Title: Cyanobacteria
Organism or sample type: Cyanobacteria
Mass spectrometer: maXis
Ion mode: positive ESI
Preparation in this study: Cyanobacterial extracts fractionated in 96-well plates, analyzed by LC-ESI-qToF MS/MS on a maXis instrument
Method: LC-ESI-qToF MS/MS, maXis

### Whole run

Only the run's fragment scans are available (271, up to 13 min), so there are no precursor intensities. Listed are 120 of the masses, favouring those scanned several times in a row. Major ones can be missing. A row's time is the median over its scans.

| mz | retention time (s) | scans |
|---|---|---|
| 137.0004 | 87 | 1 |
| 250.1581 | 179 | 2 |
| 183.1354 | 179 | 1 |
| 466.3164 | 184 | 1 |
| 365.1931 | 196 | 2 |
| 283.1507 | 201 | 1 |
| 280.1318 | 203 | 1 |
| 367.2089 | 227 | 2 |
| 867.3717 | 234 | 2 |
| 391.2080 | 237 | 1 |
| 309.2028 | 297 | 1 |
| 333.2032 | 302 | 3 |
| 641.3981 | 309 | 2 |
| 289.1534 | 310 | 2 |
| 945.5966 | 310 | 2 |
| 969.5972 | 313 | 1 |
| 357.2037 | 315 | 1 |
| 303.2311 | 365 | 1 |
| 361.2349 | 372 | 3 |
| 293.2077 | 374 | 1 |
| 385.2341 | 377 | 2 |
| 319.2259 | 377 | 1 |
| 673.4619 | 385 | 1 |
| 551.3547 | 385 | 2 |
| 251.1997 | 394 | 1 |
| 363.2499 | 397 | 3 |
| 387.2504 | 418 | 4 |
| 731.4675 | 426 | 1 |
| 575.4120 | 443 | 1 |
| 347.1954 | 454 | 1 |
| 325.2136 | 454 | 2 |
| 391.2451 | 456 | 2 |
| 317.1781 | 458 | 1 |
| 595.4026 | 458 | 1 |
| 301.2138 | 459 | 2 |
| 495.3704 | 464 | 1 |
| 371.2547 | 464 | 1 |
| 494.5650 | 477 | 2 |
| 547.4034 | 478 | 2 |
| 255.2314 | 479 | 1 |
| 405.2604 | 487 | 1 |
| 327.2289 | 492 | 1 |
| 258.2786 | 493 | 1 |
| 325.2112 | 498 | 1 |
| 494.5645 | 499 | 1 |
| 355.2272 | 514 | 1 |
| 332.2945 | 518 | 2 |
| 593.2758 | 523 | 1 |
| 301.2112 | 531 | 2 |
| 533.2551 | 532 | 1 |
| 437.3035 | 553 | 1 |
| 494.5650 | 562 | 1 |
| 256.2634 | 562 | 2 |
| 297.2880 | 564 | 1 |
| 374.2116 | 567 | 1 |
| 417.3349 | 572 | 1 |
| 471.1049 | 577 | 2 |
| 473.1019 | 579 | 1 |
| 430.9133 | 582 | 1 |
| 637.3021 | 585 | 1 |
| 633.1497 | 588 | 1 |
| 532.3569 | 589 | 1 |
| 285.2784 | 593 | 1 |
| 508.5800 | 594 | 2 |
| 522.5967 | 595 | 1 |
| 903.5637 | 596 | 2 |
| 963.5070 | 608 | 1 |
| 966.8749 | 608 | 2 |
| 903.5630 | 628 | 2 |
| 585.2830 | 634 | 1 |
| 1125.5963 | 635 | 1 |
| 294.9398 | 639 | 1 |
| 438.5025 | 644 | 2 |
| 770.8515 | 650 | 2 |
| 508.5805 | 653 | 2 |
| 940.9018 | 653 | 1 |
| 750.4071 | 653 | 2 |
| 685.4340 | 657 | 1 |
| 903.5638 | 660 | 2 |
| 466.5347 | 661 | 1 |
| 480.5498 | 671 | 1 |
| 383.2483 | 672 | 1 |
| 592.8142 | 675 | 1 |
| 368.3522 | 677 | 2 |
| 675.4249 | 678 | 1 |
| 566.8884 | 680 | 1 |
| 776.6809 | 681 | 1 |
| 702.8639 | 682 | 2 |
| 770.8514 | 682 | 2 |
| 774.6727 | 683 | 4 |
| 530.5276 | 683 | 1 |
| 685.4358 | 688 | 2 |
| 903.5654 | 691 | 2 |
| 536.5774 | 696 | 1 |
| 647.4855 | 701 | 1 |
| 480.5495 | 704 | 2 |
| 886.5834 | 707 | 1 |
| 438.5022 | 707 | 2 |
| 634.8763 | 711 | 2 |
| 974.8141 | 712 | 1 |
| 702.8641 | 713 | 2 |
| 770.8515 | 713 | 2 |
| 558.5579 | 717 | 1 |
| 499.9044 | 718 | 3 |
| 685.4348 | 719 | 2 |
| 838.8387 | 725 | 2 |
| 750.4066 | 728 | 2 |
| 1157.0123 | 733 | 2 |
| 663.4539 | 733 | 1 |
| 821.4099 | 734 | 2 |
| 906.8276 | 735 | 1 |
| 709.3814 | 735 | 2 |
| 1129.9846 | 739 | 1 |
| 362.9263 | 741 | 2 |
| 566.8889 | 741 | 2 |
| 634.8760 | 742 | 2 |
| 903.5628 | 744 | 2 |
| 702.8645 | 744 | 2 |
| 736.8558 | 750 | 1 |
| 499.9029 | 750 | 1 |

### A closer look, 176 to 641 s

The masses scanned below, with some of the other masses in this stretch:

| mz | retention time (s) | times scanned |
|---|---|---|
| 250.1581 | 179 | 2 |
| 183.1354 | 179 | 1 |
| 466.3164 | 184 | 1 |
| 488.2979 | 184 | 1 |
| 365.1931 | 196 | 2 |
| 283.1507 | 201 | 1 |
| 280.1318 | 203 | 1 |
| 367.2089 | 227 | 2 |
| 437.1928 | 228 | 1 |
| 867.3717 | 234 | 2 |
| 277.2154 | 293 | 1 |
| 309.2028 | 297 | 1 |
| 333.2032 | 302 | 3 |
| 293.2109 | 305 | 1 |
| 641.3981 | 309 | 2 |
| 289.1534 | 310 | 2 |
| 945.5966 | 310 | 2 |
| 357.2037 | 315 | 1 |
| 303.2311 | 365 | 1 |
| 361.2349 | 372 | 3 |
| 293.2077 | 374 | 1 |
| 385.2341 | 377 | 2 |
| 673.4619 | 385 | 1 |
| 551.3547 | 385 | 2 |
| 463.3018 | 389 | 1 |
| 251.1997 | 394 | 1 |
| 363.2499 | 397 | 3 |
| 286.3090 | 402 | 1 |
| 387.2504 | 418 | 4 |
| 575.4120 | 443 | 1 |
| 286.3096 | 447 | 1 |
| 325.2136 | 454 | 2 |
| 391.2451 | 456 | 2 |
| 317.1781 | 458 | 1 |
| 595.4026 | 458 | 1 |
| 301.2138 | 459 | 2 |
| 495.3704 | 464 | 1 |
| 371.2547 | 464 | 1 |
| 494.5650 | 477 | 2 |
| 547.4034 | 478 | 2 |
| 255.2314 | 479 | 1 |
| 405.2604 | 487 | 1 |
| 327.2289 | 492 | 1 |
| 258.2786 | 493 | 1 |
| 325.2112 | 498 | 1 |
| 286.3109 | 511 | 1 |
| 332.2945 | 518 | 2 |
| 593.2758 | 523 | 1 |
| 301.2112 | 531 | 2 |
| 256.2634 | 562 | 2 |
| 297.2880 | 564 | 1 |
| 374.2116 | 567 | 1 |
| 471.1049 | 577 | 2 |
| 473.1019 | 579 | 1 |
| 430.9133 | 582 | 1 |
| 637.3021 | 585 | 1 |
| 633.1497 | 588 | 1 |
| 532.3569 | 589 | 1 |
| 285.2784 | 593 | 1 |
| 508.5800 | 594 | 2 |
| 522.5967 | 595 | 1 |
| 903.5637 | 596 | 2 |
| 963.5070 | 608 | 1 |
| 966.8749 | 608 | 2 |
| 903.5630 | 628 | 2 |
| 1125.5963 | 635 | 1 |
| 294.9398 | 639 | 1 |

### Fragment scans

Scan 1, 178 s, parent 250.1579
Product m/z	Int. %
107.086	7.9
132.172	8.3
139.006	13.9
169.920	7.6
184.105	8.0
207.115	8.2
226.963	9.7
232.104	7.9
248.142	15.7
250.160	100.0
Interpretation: Ion formula probably C18H20N+. A better scan would help confirm this.

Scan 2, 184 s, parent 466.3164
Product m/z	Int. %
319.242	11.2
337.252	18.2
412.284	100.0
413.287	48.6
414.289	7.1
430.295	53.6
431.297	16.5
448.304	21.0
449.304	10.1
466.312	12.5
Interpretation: [M+H]+ of C26H43NO6, probably glycocholic acid, CC(CCC(=O)NCC(=O)O)C1CCC2C3C(O)CC4CC(O)CCC4(C)C3CC(O)C12C. Confidence 0.89. Class: Steroids and steroid derivatives.
Peak assignments: 319.242 C24H31+ | 337.252 C24H33O+ | 412.284 C26H38NO3+ (3 H2O lost) | 430.295 C26H40NO4+ (2 H2O lost) | 448.304 C26H42NO5+ (H2O lost) | 466.312 precursor
Candidates for C26H43NO6 [M+H]+, with the chance of each: glycocholic acid, CC(CCC(=O)NCC(=O)O)C1CCC2C3C(O)CC4CC(O)CCC4(C)C3CC(O)C12C (89%) | something else (11%)

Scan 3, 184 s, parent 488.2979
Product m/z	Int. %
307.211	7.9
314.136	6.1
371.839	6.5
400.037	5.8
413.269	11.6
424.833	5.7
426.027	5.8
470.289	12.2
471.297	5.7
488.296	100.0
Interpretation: Appears at about the same time as scan 2, and together they fit one molecule, C26H43NO6, as [M+H]+ there and [M+Na]+ here. So this ion is probably C26H43NNaO6+.

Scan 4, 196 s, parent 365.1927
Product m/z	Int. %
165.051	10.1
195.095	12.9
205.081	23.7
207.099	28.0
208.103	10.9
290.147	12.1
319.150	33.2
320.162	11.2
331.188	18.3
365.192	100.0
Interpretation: Ion formula probably C18H30NaO6+. A better scan would help confirm this.

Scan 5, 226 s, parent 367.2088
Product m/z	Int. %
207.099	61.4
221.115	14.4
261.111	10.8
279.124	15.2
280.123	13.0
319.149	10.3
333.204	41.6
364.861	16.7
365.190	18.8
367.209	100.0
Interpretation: The ion is C18H32NaO6+. A better scan would help confirm this.

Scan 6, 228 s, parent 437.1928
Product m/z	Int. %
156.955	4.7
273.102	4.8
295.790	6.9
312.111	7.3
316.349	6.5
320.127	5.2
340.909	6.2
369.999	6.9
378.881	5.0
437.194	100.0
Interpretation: Ion formula probably C24H30NaO6+. This ion alone may not settle the call.

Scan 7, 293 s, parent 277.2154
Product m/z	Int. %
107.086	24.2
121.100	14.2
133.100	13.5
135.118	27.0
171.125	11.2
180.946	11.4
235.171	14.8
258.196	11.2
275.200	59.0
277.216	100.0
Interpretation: Ion formula probably C18H29O2+.

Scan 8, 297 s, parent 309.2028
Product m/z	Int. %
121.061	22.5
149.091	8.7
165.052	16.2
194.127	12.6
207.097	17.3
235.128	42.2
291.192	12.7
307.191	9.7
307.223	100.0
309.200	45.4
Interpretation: Ion C16H30NaO4+, likely [M+Na]+ of C16H30O4; structure open. A better scan would help confirm this. Confidence 0.79.
Peak assignments: 121.061 C6H10NaO+ | 165.052 C7H10NaO3+ | 207.097 C10H16NaO3+ | 235.128 C12H20NaO3+ (C4H10O lost) | 291.192 C16H28NaO3+ (H2O lost) | 309.200 precursor

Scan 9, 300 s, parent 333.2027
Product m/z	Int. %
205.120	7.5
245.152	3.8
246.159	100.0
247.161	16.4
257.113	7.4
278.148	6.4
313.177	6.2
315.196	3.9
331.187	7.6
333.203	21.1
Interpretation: Ion C18H30NaO4+, likely [M+Na]+ of C18H30O4; structure open. A better scan would help confirm this. Confidence 0.72.
Peak assignments: 205.120 C11H18NaO2+ | 333.203 precursor

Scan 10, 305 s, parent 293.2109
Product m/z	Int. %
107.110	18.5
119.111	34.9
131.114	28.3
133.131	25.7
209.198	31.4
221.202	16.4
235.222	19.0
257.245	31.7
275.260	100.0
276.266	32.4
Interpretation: Ion formula probably C18H29O3+. A better scan would help confirm this. Some main peaks are unassigned, so the spectrum may be mixed.

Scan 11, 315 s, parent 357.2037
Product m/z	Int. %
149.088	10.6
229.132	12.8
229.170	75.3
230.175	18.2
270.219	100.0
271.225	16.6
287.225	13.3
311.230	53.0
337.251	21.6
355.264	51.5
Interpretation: Ion formula probably C20H30NaO4+. A better scan would help confirm this. Some main peaks are unassigned, so the spectrum may be mixed.

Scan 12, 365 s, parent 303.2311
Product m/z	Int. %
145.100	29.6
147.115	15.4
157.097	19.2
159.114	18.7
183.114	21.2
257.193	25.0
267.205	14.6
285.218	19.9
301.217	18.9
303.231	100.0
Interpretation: The ion is C20H31O2+.

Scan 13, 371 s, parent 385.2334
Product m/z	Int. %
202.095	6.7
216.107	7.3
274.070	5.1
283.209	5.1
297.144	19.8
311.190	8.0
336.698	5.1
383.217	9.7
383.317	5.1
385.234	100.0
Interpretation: Ion formula probably C22H34NaO4+. A better scan would help confirm this.

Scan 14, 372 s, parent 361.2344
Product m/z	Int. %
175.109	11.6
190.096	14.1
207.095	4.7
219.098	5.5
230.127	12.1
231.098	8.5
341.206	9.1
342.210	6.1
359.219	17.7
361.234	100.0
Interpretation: Ion formula probably C22H33O4+. A better scan would help confirm this.

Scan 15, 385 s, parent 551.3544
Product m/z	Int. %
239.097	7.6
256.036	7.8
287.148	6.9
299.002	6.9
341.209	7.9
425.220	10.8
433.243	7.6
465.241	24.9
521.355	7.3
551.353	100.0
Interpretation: Ion formula probably C29H52NaO8+. This ion alone may not settle the call.

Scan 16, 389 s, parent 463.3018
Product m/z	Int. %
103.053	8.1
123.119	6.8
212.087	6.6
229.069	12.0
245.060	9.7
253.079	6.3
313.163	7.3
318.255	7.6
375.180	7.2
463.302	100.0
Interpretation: Ion formula probably C25H44NaO6+. This ion alone may not settle the call.

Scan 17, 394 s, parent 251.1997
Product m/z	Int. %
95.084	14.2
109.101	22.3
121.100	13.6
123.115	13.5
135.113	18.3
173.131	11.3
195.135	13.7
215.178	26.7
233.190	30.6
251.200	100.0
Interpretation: Tentatively the lipid FA 16:3 (C16H26O2, [M+H]+). Confidence 0.60.
Peak assignments: 95.084 C7H11+ | 109.101 C8H13+ | 121.100 C9H13+ | 123.115 C9H15+ | 173.131 C13H17+ | 215.178 C16H23+ (2 H2O lost) | 233.190 C16H25O+ (H2O lost) | 251.200 precursor

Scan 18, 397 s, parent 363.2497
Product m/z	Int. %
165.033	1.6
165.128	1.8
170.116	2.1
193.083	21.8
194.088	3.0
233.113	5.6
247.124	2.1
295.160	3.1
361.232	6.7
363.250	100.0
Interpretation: Ion formula probably C20H36NaO4+. Confidence 0.58.
Peak assignments: 165.128 C11H17O+ | 193.083 C9H14NaO3+ | 233.113 C12H18NaO3+ | 363.250 precursor

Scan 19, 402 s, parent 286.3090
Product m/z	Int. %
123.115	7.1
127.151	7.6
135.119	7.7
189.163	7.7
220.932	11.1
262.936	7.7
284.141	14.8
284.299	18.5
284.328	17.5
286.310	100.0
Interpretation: Ion formula probably C18H40NO+. A better scan would help confirm this.

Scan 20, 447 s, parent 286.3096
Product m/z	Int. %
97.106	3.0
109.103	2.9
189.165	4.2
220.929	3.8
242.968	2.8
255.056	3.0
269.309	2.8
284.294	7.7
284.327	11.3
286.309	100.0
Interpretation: Ion formula probably C18H40NO+. A better scan would help confirm this.

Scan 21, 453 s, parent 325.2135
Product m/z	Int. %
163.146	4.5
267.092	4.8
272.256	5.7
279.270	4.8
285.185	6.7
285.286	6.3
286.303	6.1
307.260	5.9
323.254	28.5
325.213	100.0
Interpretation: Ion formula probably C20H30NaO2+. This ion alone may not settle the call.

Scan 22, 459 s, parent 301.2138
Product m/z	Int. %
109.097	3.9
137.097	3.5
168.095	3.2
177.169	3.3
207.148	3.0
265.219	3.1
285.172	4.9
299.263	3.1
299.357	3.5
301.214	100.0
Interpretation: Ion formula probably C20H29O2+. A better scan would help confirm this.

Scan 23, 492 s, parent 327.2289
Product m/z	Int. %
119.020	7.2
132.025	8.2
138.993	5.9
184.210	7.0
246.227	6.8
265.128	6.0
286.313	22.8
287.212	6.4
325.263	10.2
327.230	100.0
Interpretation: Ion formula probably C20H32NaO2+. This ion alone may not settle the call.

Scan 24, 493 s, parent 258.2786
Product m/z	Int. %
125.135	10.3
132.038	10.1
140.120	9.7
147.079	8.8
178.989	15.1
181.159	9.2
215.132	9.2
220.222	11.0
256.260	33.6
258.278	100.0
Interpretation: Ion formula probably C16H36NO+. A better scan would help confirm this.

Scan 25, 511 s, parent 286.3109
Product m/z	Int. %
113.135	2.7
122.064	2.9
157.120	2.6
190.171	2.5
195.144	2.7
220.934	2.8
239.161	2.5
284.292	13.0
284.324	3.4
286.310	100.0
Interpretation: Ion formula probably C18H40NO+. A better scan would help confirm this.

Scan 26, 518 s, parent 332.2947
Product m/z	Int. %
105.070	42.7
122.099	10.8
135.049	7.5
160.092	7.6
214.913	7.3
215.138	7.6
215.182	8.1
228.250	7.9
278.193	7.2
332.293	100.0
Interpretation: Ion formula probably C22H38NO+.

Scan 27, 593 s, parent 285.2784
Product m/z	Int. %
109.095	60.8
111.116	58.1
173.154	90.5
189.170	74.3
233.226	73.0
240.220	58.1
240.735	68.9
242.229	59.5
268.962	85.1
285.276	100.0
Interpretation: Ion formula probably C18H37O2+. Some main peaks are unassigned, so the spectrum may be mixed.

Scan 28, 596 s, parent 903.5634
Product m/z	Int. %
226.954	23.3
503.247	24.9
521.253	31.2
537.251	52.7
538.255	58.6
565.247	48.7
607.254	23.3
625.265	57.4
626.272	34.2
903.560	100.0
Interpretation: Ion C55H75N4O7+, likely [M+H]+ of C55H74N4O7; structure open. Confidence 0.76. Class: Tetrapyrroles and derivatives. A better scan would help confirm this.
Peak assignments: 537.251 C32H33N4O4+ | 565.247 C33H33N4O5+ | 607.254 C35H35N4O6+ | 625.265 C35H37N4O7+ | 903.560 precursor
Candidates for C55H74N4O7 [M+H]+, with the chance of each: C=Cc1c(C)c2cc3nc(c4c5nc(cc6[nH]c(cc1[nH]2)c(C)c6CC)C(C)=C5C(=O)OC4(O)C(=O)OC)C(CCC(=O)OCC=C(C)CCCC(C)CCCC(C)CCCC(C)C)C3C (9%) | CCC1=C(C)C2=NC1=CC1=C(C)C3=C(O)C(O)(C(=O)OC)C(=C4NC(=CC5=NC(=C2)C(C(C)=O)=C5C)C(C)C4CCC(=O)OCC=C(C)CCCC(C)CCCC(C)CCCC(C)C)C3=N1 (3%) | something else (88%)

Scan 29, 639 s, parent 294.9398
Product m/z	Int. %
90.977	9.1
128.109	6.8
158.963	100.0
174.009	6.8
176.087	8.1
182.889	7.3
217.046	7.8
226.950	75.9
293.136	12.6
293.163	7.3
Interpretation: Likely salt cluster ion. Confidence 0.80.

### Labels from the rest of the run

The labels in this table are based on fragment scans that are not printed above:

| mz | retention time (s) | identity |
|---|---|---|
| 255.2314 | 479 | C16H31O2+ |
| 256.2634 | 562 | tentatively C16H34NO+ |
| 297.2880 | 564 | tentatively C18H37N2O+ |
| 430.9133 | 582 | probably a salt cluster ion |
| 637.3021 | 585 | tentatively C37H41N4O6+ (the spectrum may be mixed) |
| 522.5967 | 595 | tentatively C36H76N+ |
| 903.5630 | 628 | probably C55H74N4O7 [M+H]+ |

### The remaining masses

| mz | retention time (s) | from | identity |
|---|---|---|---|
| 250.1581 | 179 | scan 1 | tentatively C18H20N+ |
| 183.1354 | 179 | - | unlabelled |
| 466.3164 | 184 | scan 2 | likely glycocholic acid, C26H43NO6 [M+H]+ |
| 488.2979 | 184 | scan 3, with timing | probably [M+Na]+ of the molecule that gives 466.3164 (likely glycocholic acid) |
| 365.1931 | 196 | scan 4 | tentatively C18H30NaO6+ |
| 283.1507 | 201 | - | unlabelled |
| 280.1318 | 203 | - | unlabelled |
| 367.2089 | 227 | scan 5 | probably C18H32NaO6+ |
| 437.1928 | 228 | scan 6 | tentatively C24H30NaO6+ |
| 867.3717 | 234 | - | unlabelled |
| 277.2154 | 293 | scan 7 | tentatively C18H29O2+ |
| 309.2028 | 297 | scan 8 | probably C16H30O4 [M+Na]+ |
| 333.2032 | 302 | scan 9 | probably C18H30O4 [M+Na]+ |
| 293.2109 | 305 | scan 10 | tentatively C18H29O3+ (the spectrum may be mixed) |
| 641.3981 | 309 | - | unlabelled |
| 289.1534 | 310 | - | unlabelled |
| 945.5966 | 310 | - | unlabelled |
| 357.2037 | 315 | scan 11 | tentatively C20H30NaO4+ (the spectrum may be mixed) |
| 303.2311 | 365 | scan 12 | probably C20H31O2+ |
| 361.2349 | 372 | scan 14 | tentatively C22H33O4+ |
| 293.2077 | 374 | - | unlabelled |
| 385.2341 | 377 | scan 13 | tentatively C22H34NaO4+ |
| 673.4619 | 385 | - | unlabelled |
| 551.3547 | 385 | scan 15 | tentatively C29H52NaO8+ |
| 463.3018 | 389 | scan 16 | tentatively C25H44NaO6+ |
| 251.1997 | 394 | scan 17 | tentatively FA 16:3, C16H26O2 [M+H]+ |
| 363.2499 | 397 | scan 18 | tentatively C20H36NaO4+ |
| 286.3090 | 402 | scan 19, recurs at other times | tentatively C18H40NO+ (perhaps background, or a peak's tail) |
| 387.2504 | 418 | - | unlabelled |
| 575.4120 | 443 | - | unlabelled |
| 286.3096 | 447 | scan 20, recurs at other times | tentatively C18H40NO+ (perhaps background, or a peak's tail) |
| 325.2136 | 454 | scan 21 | tentatively C20H30NaO2+ |
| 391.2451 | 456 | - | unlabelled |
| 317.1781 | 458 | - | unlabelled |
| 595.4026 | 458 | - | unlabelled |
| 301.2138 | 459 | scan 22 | tentatively C20H29O2+ |
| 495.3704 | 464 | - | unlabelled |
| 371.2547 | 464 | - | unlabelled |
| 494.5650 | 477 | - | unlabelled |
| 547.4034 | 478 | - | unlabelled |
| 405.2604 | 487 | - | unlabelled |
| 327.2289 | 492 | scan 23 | tentatively C20H32NaO2+ |
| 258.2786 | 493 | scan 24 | tentatively C16H36NO+ |
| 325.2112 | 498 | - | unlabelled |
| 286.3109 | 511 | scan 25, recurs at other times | tentatively C18H40NO+ (perhaps background, or a peak's tail) |
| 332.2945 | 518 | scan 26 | tentatively C22H38NO+ |
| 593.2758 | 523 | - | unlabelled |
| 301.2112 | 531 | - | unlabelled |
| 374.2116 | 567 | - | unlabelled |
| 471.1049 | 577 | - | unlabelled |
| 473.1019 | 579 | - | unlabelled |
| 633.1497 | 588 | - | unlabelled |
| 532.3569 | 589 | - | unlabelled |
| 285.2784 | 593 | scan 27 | tentatively C18H37O2+ (the spectrum may be mixed) |
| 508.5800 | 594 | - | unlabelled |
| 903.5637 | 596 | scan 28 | probably C55H74N4O7 [M+H]+ |
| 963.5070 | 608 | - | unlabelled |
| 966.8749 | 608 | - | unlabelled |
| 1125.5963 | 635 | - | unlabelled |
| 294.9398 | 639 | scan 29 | probably a salt cluster ion |

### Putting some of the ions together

- At 184 s, 2 masses probably come from one molecule, likely glycocholic acid (C26H43NO6): 466.3164 [M+H]+ and 488.2979 [M+Na]+.